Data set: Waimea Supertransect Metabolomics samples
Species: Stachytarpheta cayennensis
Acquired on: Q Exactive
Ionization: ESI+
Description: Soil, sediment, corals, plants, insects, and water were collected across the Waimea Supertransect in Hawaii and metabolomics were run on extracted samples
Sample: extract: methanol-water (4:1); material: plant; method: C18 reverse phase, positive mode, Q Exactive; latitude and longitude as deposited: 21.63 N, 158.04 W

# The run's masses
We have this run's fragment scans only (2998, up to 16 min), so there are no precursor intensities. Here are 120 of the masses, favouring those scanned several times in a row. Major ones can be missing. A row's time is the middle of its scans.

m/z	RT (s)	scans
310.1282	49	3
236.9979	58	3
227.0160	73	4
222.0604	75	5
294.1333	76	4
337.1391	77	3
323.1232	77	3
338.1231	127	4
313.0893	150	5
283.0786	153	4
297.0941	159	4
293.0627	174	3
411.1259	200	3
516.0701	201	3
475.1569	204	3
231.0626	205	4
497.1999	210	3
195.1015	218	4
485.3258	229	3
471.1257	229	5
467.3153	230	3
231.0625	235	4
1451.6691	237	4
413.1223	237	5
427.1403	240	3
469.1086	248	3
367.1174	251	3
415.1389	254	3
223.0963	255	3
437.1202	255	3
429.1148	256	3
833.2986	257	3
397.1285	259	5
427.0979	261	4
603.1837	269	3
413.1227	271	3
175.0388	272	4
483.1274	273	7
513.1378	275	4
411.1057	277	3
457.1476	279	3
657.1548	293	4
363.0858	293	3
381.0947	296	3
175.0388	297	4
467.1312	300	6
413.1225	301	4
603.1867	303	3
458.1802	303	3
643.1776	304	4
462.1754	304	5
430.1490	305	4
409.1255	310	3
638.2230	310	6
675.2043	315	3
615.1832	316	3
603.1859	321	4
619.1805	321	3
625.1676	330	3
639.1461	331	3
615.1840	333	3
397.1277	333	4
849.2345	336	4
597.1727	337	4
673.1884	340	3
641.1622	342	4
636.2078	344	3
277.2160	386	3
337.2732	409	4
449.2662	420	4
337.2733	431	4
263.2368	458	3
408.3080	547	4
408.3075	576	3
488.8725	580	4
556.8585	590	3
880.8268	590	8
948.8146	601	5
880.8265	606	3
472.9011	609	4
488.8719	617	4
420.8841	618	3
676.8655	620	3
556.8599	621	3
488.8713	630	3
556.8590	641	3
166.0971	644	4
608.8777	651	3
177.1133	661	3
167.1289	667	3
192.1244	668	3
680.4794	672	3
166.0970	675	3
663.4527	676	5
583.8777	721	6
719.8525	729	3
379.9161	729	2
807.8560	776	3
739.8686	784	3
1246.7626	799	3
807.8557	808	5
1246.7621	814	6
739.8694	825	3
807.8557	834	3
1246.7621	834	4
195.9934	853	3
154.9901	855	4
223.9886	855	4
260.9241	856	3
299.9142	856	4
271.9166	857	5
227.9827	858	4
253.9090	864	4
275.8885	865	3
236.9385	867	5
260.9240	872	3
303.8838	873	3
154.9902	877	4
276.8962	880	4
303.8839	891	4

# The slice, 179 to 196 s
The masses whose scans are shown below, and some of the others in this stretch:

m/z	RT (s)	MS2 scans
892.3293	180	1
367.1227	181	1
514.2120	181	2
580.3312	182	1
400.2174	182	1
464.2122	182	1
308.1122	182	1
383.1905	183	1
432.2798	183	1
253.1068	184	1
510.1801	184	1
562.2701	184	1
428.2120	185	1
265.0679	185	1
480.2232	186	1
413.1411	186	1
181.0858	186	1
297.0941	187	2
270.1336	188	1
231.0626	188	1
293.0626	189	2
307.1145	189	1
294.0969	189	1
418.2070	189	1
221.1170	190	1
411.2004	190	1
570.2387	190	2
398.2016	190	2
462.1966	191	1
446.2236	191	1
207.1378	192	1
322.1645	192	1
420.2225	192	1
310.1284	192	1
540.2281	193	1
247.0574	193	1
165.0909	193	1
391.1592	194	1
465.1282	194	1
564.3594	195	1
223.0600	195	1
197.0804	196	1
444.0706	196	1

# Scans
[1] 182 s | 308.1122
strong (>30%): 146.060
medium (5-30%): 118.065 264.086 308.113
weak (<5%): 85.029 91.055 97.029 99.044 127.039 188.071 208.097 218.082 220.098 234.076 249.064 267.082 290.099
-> Ion C15H18NO6+, likely [M+H]+ of C15H17NO6; structure open.
Ranked candidates for C15H17NO6 [M+H]+: 1-(1-b-Glucopyranosyl)-1H-indole-3-carbaldehyde, O=Cc1cn(C2OC(CO)C(O)C(O)C2O)c2ccccc12: 0.49; beta-glucosyl-8-hydroxyquinoline, OCC1OC(Oc2cccc3cccnc23)C(O)C(O)C1O: 0.05; other: 0.46
Fragment ions: m/z 308.113 C15H18NO6+ precursor; m/z 264.086 C13H14NO5+ (C2H4O lost); m/z 146.060 C9H8NO+; m/z 118.065 C8H8N+

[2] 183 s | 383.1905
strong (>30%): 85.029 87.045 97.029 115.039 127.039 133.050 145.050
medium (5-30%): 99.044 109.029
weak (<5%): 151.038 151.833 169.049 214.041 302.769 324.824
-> Ion C16H31O10+, likely [M+H]+ of C16H30O10; structure open.
Fragment ions: m/z 169.049 C8H9O4+; m/z 145.050 C6H9O4+; m/z 133.050 C5H9O4+; m/z 127.039 C6H7O3+; m/z 115.039 C5H7O3+; m/z 109.029 C6H5O2+; m/z 99.044 C5H7O2+; m/z 97.029 C5H5O2+; m/z 87.045 C4H7O2+; m/z 85.029 C4H5O2+

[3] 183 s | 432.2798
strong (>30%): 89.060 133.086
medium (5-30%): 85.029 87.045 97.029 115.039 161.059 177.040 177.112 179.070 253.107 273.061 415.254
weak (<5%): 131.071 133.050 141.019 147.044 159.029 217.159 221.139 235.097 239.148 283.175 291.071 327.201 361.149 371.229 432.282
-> Likely Nonaethylene glycol, OCCOCCOCCOCCOCCOCCOCCOCCOCCO (C18H38O10, [M+NH4]+). Class: Organooxygen compounds.
Ranked candidates for C18H38O10 [M+NH4]+: Nonaethylene glycol, OCCOCCOCCOCCOCCOCCOCCOCCOCCO: 0.85; other: 0.15
Fragment ions: m/z 432.282 C18H42NO10+ precursor; m/z 415.254 C18H39O10+ (NH3 lost); m/z 179.070 C10H11O3+; m/z 177.112 C8H17O4+; m/z 177.040 C6H9O6+; m/z 161.059 C10H9O2+; m/z 133.086 C6H13O3+; m/z 133.050 C5H9O4+; m/z 115.039 C5H7O3+; m/z 97.029 C5H5O2+; m/z 89.060 C4H9O2+; m/z 87.045 C4H7O2+; m/z 85.029 C4H5O2+

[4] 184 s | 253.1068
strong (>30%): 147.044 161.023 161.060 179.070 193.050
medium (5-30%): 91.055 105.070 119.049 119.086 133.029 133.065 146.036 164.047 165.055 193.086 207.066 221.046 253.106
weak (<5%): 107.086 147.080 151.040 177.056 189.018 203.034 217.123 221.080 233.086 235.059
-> The ion is C13H17O5+.
Ranked candidates for C13H16O5 [M+H]+: COc1cc(C=CC=O)ccc1OC(CO)CO: 0.27; other: 0.73
Fragment ions: m/z 253.106 C13H17O5+ precursor; m/z 207.066 C11H11O4+ (C2H6O lost); m/z 193.086 C11H13O3+ (C2H4O2 lost); m/z 193.050 C10H9O4+ (C3H8O lost); m/z 179.070 C10H11O3+ (C3H6O2 lost); m/z 165.055 C9H9O3+ (C4H8O2 lost); m/z 161.060 C10H9O2+ (C3H8O3 lost); m/z 147.044 C9H7O2+; m/z 133.065 C9H9O+; m/z 133.029 C8H5O2+; m/z 119.086 C9H11+; m/z 119.049 C8H7O+; m/z 105.070 C8H9+; m/z 91.055 C7H7+

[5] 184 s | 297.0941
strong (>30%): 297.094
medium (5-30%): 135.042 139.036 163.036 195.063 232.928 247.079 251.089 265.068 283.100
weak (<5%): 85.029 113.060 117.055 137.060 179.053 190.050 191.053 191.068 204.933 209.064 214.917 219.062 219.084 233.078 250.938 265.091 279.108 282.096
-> Ion C12H18NaO7+, likely [M+Na]+ of C12H18O7; structure open.
Ranked candidates for C12H18O7 [M+Na]+: COC(=O)C1C(OC)OC(O)C2C(C)OC(=O)CC12: 0.10; other: 0.90
Fragment ions: m/z 297.094 C12H18NaO7+ precursor; m/z 251.089 C11H16NaO5+ (CH2O2 lost); m/z 247.079 C8H16NaO7+ (C4H2 lost); m/z 233.078 C11H14NaO4+ (CH2O2 + H2O lost); m/z 219.062 C10H12NaO4+ (C2H6O3 lost); m/z 195.063 C8H12NaO4+; m/z 191.068 C9H12NaO3+; m/z 191.053 C5H12NaO6+; m/z 163.036 C7H8NaO3+; m/z 139.036 C5H8NaO3+; m/z 137.060 C8H9O2+; m/z 135.042 C6H8NaO2+; m/z 117.055 C5H9O3+; m/z 113.060 C6H9O2+; m/z 85.029 C4H5O2+

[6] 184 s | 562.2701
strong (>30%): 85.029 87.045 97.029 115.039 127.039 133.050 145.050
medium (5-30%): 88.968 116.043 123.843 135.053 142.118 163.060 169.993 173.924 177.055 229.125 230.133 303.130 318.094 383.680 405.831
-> Ion C22H44NO15+, likely [M+NH4]+ of C22H40O15; structure open.
Fragment ions: m/z 303.130 C10H23O10+; m/z 177.055 C10H9O3+; m/z 169.993 C2H4NO8+; m/z 163.060 C6H11O5+; m/z 145.050 C6H9O4+; m/z 133.050 C5H9O4+; m/z 127.039 C6H7O3+; m/z 115.039 C5H7O3+; m/z 97.029 C5H5O2+; m/z 87.045 C4H7O2+; m/z 85.029 C4H5O2+

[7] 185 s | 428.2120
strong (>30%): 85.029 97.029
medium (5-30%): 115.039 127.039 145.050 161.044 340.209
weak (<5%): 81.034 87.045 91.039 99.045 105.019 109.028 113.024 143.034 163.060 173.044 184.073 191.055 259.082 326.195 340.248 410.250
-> Tentative composition C17H34NO11+.
Fragment ions: m/z 161.044 C6H9O5+; m/z 145.050 C6H9O4+; m/z 127.039 C6H7O3+; m/z 115.039 C5H7O3+; m/z 97.029 C5H5O2+; m/z 85.029 C4H5O2+

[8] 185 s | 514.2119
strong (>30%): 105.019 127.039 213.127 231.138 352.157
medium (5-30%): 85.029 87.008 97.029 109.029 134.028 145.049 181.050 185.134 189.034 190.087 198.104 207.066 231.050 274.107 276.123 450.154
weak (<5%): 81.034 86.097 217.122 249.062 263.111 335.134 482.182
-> Ion C24H36NO9S+, likely [M+H]+ of C24H35NO9S; structure open. This scan alone may not settle the call.
Fragment ions: m/z 352.157 C18H26NO4S+; m/z 335.134 C14H23O9+; m/z 276.123 C15H18NO4+; m/z 274.107 C15H16NO4+; m/z 263.111 C15H19O2S+; m/z 249.062 C9H13O8+; m/z 231.138 C15H19O2+; m/z 231.050 C9H11O7+; m/z 217.122 C14H17O2+; m/z 213.127 C15H17O+; m/z 207.066 C11H11O4+; m/z 190.087 C11H12NO2+; m/z 185.134 C14H17+; m/z 181.050 C9H9O4+; m/z 145.049 C6H9O4+; m/z 134.028 C4H8NO2S+; m/z 127.039 C6H7O3+; m/z 109.029 C6H5O2+; m/z 105.019 C3H5O4+; m/z 97.029 C5H5O2+; m/z 87.008 C3H3O3+; m/z 85.029 C4H5O2+; m/z 81.034 C5H5O+

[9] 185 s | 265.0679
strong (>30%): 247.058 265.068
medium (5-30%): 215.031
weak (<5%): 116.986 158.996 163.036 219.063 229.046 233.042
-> Tentative composition C11H14NaO6+.
Ranked candidates for C11H14O6 [M+Na]+: COC(=O)C1=COC(O)C2C(CO)=CCC12O (in silico): 0.11; COC(=O)C1=COC(O)=C2C(C)(O)CCC12O: 0.06; COC(=O)C1=COC(O)C2C(C)=CC(O)C12O: 0.06; COC(=O)C1=COC(O)C2C1C=CC2(O)CO: 0.05; other: 0.72
Fragment ions: m/z 265.068 C11H14NaO6+ precursor; m/z 247.058 C11H12NaO5+ (H2O lost); m/z 233.042 C10H10NaO5+ (CH4O lost)

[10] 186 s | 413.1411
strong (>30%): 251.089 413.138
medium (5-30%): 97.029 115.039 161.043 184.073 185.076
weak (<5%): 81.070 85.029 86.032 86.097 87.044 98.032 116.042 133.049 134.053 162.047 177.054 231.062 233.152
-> Ion C17H26NaO10+, likely [M+Na]+ of C17H26O10; structure open.
Fragment ions: m/z 251.089 C11H16NaO5+; m/z 161.043 C4H10NaO5+; m/z 115.039 C5H7O3+; m/z 97.029 C5H5O2+

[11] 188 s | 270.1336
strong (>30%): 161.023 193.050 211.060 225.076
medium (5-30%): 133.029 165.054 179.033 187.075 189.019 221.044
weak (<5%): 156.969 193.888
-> Tentative composition C13H20NO5+.
Fragment ions: m/z 225.076 C11H13O5+ (C2H7N lost); m/z 211.060 C10H11O5+ (C3H9N lost); m/z 193.050 C10H9O4+; m/z 165.054 C9H9O3+; m/z 133.029 C8H5O2+

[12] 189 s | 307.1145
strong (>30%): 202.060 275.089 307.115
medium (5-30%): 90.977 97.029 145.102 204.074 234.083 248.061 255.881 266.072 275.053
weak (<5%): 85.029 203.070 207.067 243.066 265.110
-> Tentative composition C14H20NaO6+.
Fragment ions: m/z 307.115 C14H20NaO6+ precursor; m/z 275.089 C13H16NaO5+ (CH4O lost); m/z 207.067 C11H11O4+; m/z 203.070 C12H11O3+; m/z 202.060 C10H11NaO3+•; m/z 145.102 C11H13+; m/z 97.029 C5H5O2+; m/z 85.029 C4H5O2+

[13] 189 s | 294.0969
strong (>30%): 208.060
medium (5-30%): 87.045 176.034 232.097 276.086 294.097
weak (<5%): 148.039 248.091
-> Ion C14H16NO6+, likely [M+H]+ of C14H15NO6; structure open.
Fragment ions: m/z 294.097 C14H16NO6+ precursor; m/z 276.086 C14H14NO5+ (H2O lost); m/z 232.097 C13H14NO3+ (CH2O3 lost); m/z 208.060 C10H10NO4+ (C4H6O2 lost); m/z 176.034 C9H6NO3+; m/z 87.045 C4H7O2+

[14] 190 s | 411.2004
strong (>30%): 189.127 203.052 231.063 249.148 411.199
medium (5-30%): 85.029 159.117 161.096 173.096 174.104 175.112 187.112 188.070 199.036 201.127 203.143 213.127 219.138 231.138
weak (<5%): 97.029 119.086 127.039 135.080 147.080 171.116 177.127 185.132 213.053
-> Mass differences fit C6H10O5 to 249.148, C6H12O6 to 231.138. Fragments with one fitting formula: 161.096 C11H13O+, 159.117 C12H15+, 127.039 C6H7O3+, 119.086 C9H11+, 85.029 C4H5O2+.

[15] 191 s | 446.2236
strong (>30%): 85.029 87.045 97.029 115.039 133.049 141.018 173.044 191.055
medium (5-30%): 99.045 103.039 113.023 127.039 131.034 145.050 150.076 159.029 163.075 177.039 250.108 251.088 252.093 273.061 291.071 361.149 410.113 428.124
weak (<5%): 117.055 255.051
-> Fragments with one fitting formula: 150.076 C5H12NO4+, 145.050 C6H9O4+, 127.039 C6H7O3+, 115.039 C5H7O3+, 113.023 C5H5O3+, 103.039 C4H7O3+, 99.045 C5H7O2+, 97.029 C5H5O2+, 87.045 C4H7O2+, 85.029 C4H5O2+.

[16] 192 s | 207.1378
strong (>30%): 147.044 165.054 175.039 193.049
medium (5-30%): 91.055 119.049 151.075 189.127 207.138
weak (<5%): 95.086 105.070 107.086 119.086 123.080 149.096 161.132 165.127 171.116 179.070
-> The ion is C13H19O2+. This ion alone may not settle the call. Some main peaks are unassigned, so the spectrum may be mixed.

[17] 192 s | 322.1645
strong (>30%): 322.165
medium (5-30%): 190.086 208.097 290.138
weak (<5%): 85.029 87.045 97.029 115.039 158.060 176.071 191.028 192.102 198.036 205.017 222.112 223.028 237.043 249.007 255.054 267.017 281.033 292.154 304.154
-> Tentative composition C17H24NO5+.
Fragment ions: m/z 322.165 C17H24NO5+ precursor; m/z 290.138 C16H20NO4+ (CH4O lost); m/z 222.112 C12H16NO3+; m/z 208.097 C11H14NO3+; m/z 190.086 C11H12NO2+; m/z 158.060 C10H8NO+; m/z 115.039 C5H7O3+; m/z 97.029 C5H5O2+; m/z 87.045 C4H7O2+; m/z 85.029 C4H5O2+

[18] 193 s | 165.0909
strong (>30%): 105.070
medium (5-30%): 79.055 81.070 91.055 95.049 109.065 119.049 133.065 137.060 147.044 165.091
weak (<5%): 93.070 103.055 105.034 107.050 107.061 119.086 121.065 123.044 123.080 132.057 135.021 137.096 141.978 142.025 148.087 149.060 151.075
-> The ion is C10H13O2+.
Fragment ions: m/z 165.091 C10H13O2+ precursor; m/z 151.075 C9H11O2+ (CH2 lost); m/z 137.060 C8H9O2+ (C2H4 lost); m/z 133.065 C9H9O+ (CH4O lost); m/z 119.049 C8H7O+ (C2H6O lost); m/z 109.065 C7H9O+ (C3H4O lost); m/z 105.070 C8H9+ (C2H4O2 lost); m/z 95.049 C6H7O+ (C4H6O lost); m/z 91.055 C7H7+ (C3H6O2 lost); m/z 81.070 C6H9+ (C4H4O2 lost); m/z 79.055 C6H7+ (C4H6O2 lost)

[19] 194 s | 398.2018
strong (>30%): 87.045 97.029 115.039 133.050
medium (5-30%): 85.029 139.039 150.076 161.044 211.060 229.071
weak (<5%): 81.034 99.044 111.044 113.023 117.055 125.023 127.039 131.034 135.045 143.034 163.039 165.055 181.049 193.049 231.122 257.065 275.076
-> The ion is C16H32NO10+.
Fragment ions: m/z 211.060 C10H11O5+; m/z 161.044 C6H9O5+; m/z 150.076 C5H12NO4+; m/z 139.039 C7H7O3+; m/z 133.050 C5H9O4+; m/z 115.039 C5H7O3+; m/z 97.029 C5H5O2+; m/z 87.045 C4H7O2+; m/z 85.029 C4H5O2+

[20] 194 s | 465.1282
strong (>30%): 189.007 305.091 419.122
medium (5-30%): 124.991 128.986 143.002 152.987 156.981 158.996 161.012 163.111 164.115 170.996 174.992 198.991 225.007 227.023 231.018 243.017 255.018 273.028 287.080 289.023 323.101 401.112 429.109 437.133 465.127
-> Reads as metal adduct ion.

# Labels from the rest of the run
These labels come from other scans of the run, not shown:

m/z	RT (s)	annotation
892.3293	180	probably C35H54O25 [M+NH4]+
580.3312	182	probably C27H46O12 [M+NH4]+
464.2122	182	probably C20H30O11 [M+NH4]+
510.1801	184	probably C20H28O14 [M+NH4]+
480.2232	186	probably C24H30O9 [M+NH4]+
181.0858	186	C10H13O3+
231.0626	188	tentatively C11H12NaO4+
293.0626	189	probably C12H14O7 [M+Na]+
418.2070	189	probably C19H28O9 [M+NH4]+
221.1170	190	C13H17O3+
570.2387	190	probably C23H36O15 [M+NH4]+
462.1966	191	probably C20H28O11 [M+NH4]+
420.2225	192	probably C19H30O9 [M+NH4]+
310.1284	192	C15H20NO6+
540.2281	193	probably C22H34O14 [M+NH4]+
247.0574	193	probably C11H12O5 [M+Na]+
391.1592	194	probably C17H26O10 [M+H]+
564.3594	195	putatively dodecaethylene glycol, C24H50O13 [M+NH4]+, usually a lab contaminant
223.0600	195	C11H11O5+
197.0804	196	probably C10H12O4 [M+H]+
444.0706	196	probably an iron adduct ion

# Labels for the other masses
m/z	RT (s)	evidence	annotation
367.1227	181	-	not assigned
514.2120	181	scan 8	probably C24H35NO9S [M+H]+
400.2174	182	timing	probably [M+NH4]+ of the molecule that gives 383.1905 (C16H30O10)
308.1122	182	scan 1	probably C15H17NO6 [M+H]+
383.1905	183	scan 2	probably C16H30O10 [M+H]+
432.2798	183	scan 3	likely Nonaethylene glycol, C18H38O10 [M+NH4]+, usually a lab contaminant
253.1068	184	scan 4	C13H17O5+
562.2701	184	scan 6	probably C22H40O15 [M+NH4]+
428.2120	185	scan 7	tentatively C17H34NO11+
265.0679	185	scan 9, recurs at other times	tentatively C11H14NaO6+ (perhaps background, or a peak's tail)
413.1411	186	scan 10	probably C17H26O10 [M+Na]+
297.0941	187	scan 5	probably C12H18O7 [M+Na]+
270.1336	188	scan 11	tentatively C13H20NO5+
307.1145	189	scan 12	tentatively C14H20NaO6+
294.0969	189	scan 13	probably C14H15NO6 [M+H]+
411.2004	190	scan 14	not assigned
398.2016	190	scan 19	C16H32NO10+
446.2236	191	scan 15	not assigned
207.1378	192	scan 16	probably C13H19O2+ (the spectrum may be mixed)
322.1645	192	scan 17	tentatively C17H24NO5+
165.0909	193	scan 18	C10H13O2+
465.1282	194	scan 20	probably a metal adduct ion

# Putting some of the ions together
- At 183 s, 2 masses probably come from one molecule, C16H30O10: 383.1905 [M+H]+ and 400.2174 [M+NH4]+.